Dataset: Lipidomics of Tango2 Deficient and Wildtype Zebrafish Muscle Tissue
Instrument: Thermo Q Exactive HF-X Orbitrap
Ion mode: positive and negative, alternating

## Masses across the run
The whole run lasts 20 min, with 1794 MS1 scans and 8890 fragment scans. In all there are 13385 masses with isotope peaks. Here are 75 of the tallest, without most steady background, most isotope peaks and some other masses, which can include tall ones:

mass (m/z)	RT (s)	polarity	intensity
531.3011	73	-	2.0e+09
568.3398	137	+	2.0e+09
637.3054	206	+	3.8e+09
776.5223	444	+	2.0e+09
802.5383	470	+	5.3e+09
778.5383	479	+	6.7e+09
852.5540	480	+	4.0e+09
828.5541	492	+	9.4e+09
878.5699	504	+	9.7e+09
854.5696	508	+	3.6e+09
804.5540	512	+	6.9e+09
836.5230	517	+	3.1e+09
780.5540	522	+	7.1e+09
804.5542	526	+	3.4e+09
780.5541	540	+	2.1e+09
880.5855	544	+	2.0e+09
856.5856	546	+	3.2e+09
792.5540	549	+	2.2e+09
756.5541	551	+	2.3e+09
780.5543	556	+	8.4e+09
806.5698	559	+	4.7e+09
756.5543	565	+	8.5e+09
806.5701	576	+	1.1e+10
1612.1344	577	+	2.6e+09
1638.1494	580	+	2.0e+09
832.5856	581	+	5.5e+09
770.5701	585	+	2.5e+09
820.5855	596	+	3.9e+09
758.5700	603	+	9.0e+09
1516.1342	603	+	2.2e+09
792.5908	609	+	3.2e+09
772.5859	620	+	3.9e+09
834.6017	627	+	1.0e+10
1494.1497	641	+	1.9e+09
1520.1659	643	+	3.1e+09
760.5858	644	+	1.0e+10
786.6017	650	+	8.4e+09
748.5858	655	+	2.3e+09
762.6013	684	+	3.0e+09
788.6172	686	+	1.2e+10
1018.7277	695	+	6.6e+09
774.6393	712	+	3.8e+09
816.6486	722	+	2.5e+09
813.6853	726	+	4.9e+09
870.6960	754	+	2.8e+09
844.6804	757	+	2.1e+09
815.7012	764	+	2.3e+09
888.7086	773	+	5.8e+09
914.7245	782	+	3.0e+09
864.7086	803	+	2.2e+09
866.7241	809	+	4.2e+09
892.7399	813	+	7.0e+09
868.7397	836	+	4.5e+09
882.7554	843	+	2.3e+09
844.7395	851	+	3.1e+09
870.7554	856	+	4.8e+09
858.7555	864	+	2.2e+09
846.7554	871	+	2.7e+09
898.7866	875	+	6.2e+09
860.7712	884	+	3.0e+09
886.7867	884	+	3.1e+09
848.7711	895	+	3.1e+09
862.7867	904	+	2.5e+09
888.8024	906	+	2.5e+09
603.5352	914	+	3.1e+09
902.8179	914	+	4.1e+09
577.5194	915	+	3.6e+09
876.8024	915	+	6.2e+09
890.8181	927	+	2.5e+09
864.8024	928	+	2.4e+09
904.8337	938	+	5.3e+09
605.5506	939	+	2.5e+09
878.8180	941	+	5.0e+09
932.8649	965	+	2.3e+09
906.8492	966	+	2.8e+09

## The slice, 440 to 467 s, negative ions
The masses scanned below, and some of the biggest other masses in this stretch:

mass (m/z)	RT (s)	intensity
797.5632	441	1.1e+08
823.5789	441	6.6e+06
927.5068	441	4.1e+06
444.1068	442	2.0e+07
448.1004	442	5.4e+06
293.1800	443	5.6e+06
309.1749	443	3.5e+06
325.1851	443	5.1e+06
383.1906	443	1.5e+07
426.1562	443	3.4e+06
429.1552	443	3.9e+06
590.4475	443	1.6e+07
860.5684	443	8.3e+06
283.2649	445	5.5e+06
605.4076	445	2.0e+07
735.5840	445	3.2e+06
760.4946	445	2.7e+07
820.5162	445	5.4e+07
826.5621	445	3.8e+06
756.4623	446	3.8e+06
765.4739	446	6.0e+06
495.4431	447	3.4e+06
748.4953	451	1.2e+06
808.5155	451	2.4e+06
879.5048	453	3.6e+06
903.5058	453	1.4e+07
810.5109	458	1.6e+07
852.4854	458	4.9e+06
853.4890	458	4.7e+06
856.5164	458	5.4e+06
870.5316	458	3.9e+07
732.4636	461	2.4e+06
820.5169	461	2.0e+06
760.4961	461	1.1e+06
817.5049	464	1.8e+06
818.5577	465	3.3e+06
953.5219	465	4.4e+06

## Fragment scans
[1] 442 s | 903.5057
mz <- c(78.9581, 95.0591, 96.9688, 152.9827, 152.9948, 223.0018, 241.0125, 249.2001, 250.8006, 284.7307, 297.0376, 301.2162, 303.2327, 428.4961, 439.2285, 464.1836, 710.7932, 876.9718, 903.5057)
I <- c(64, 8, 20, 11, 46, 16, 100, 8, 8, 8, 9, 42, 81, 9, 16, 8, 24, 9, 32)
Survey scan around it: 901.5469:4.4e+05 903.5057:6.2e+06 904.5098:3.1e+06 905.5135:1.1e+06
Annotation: Lipid PI 40:9 (C49H77O13P, [M-H]-); chains and positions are not fixed.

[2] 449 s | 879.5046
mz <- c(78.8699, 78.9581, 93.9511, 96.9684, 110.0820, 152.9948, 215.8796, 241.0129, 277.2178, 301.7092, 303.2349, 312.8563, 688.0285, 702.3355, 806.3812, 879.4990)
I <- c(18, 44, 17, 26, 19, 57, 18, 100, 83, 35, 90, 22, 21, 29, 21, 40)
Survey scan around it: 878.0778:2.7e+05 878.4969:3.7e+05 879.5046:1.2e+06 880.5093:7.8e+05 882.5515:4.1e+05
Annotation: Level 3: PI 18:3_20:4 | C47H77O13P | [M-H]-. Chain lengths come from the fragments; sn-positions and double-bond positions are open.
Annotated peaks: 241.0129 = C6H10O8P- | 277.2178 = C18H29O2- | 303.2349 = C20H31O2- | 879.4990 = C47H76O13P- precursor

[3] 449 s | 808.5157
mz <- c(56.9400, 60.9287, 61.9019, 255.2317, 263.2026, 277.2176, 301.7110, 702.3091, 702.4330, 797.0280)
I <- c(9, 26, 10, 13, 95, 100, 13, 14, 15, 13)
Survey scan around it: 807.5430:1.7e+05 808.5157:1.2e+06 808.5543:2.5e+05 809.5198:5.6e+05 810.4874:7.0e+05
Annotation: Best ion formula, uncertain: C44H75NO10P-. This scan alone may not settle the call.
Annotated peaks: 263.2026 = C17H27O2- | 277.2176 = C18H29O2-

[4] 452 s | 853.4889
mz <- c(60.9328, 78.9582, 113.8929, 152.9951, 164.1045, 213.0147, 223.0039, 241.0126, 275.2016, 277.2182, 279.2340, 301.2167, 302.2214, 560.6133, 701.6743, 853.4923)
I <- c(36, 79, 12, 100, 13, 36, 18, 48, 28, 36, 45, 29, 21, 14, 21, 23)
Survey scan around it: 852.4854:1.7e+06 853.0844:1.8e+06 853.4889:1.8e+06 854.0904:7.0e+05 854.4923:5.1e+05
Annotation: Best ion formula, uncertain: C45H74O13P-. The spectrum may be mixed.

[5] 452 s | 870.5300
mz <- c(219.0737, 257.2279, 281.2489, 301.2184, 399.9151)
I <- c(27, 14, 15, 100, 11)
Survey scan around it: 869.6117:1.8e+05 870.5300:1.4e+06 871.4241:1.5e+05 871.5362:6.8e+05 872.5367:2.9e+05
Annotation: Probably PC 40:10, C48H76NO8P, as [M+HCOO]-.
Annotated peaks: 257.2279 = C19H29- | 281.2489 = C18H33O2- | 301.2184 = C20H29O2-

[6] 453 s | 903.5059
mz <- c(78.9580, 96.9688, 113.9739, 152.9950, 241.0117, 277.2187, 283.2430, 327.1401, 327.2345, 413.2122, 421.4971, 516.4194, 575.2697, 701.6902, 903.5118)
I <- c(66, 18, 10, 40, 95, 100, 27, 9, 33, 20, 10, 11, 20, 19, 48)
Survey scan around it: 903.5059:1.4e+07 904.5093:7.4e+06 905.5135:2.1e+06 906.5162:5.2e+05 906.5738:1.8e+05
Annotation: phosphatidylinositol; PI 18:3_22:6; C49H77O13P; [M-H]-. Double-bond positions are not determined.
Annotated peaks: 277.2187 = C18H29O2- | 327.1401 = C23H19O2- | 327.2345 = C22H31O2- | 413.2122 = C21H34O6P- | 516.4194 = C33H56O4-• | 903.5118 = C49H76O13P- precursor

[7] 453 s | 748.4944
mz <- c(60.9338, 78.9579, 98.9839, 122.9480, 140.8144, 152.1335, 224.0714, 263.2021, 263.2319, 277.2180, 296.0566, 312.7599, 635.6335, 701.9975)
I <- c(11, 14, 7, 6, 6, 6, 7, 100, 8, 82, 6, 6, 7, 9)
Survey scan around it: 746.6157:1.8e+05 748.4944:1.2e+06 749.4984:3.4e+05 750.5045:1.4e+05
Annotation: Best ion formula, uncertain: C42H71NO8P-. Another ion of the same compound would help confirm this.
Annotated peaks: 263.2021 = C17H27O2- | 277.2180 = C18H29O2-

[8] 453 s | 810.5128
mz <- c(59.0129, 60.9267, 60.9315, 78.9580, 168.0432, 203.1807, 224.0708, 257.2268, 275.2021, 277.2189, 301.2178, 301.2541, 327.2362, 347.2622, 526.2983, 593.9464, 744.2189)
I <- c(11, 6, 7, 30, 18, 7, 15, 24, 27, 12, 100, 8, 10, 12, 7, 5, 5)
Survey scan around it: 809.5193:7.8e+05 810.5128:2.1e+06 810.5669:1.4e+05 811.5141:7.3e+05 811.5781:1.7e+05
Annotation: Best ion formula, uncertain: C47H73NO8P-. Another ion of the same compound would help confirm this.
Annotated peaks: 168.0432 = C4H11NO4P- | 203.1807 = C15H23- | 224.0708 = C7H15NO5P- | 275.2021 = C18H27O2- | 277.2189 = C18H29O2- | 301.2178 = C20H29O2- | 301.2541 = C21H33O- | 347.2622 = C22H35O3- | 526.2983 = C27H45NO7P-

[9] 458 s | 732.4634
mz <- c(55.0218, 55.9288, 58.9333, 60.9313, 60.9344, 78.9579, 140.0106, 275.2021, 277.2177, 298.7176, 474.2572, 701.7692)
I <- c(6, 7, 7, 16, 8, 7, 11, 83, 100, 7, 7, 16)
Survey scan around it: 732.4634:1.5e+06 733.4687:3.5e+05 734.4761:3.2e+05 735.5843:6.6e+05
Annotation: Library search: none. Ranked ion formulas (unconfirmed): C48H62NO5- 0.65. The first would be C48H63NO5 as [M-H]-. If C48H62NO5-: peaks explained: 277.2177 C18H29O2-, 275.2021 C18H27O2-.

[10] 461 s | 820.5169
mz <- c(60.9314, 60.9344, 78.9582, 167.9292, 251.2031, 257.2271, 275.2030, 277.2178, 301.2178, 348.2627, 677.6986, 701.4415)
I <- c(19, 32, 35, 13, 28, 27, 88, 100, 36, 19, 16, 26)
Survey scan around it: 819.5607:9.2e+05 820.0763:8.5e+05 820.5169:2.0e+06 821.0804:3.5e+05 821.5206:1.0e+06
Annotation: C45H75NO10P-; most likely C44H74NO8P as [M+HCOO]-. No structure assigned. This scan alone may not settle the call.
Annotated peaks: 251.2031 = C16H27O2- | 275.2030 = C18H27O2- | 277.2178 = C18H29O2- | 301.2178 = C20H29O2- | 701.4415 = C37H66O10P-

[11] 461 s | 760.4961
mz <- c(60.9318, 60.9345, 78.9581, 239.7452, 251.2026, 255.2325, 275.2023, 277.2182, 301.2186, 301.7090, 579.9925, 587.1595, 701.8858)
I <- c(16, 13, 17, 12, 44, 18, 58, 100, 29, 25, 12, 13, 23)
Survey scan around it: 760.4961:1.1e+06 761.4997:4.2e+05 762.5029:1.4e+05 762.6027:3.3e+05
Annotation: C43H71NO8P-; most likely C43H72NO8P as [M-H]-. No structure assigned. Likely class: Glycerophospholipids. This scan alone may not settle the call.
Annotated peaks: 251.2026 = C16H27O2- | 275.2023 = C18H27O2- | 277.2182 = C18H29O2- | 301.2186 = C20H29O2-
Candidates for C43H72NO8P [M-H]-, with the chance of each: CCC=CCC=CCC=CCC=CCCCCC(=O)OC(COC(=O)CCCCCCCC=CCC=CCC=CCC)COP(=O)(O)OCCN(C)C, p=0.28 | other, p=0.72

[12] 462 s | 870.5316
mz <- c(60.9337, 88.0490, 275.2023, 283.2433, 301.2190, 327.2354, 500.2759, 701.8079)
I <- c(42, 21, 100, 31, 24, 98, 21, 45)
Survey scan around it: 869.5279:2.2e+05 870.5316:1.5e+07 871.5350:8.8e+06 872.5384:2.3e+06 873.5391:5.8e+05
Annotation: Probably PC 40:10, C48H76NO8P, as [M+HCOO]-.
Annotated peaks: 275.2023 = C18H27O2- | 283.2433 = C21H31- | 301.2190 = C20H29O2- | 327.2354 = C22H31O2-

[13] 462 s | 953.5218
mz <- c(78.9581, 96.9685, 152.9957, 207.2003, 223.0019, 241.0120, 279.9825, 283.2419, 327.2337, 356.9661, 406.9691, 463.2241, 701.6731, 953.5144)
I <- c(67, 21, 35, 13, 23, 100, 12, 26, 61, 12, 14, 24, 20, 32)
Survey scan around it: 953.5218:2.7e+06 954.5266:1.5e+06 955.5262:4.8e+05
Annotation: phosphatidylinositol; PI 22:6_22:6; C53H79O13P; [M-H]-.
Annotated peaks: 152.9957 = C3H6O5P- | 223.0019 = C6H8O7P- | 241.0120 = C6H10O8P- | 327.2337 = C22H31O2- | 953.5144 = C53H78O13P- precursor

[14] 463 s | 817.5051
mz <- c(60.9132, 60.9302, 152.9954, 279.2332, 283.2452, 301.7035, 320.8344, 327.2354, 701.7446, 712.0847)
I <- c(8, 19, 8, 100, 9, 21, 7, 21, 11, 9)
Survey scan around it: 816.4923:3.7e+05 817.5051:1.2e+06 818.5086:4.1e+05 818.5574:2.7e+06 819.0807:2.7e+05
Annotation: Lipid: PG 18:2_22:6 (C46H75O10P, [M-H]-). Chain lengths come from the fragments; sn-positions and double-bond positions are open.
Annotated peaks: 279.2332 = C18H31O2- | 283.2452 = C21H31- | 327.2354 = C22H31O2-

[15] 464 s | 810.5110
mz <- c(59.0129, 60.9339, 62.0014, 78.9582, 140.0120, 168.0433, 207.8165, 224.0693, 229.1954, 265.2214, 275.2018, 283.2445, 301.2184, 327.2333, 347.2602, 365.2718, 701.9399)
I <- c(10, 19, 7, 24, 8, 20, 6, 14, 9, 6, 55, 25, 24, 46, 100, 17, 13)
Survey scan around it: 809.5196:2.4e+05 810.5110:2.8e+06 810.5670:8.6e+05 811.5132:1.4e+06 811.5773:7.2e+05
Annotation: Best ion formula, uncertain: C47H73NO8P-. Another ion of the same compound would help confirm this.
Annotated peaks: 140.0120 = C2H7NO4P- | 168.0433 = C4H11NO4P- | 224.0693 = C11H12O5-• | 275.2018 = C18H27O2- | 283.2445 = C21H31- | 301.2184 = C20H29O2- | 347.2602 = C22H35O3- | 365.2718 = C22H37O4-

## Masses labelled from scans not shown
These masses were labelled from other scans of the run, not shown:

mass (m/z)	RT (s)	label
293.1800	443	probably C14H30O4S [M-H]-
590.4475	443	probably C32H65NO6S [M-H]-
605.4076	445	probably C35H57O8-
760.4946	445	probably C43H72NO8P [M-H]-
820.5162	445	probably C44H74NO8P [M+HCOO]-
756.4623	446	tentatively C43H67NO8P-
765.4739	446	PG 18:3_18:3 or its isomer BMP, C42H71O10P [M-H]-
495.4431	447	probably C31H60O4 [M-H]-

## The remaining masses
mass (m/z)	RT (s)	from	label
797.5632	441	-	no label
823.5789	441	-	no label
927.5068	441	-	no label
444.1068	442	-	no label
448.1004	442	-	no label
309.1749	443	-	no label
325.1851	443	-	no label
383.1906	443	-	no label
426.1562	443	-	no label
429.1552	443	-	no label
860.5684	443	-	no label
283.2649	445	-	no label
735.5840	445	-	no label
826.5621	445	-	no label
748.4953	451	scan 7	tentatively C42H71NO8P-
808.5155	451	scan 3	tentatively C44H75NO10P-
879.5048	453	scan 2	PI 18:3_20:4, C47H77O13P [M-H]-
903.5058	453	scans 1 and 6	likely PI 40:9, C49H77O13P [M-H]-
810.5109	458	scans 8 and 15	tentatively C47H73NO8P-
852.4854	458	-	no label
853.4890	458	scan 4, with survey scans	probably an isotope peak of 852.4854, and not the ion that its scan alone suggests
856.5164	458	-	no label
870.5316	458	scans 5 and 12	likely PC 40:10, C48H76NO8P [M+HCOO]-
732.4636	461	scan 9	no label
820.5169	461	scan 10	probably C44H74NO8P [M+HCOO]-
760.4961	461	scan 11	probably C43H72NO8P [M-H]-
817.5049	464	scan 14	PG 18:2_22:6 or its isomer BMP, C46H75O10P [M-H]-
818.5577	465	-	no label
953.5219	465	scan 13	PI 22:6_22:6, C53H79O13P [M-H]-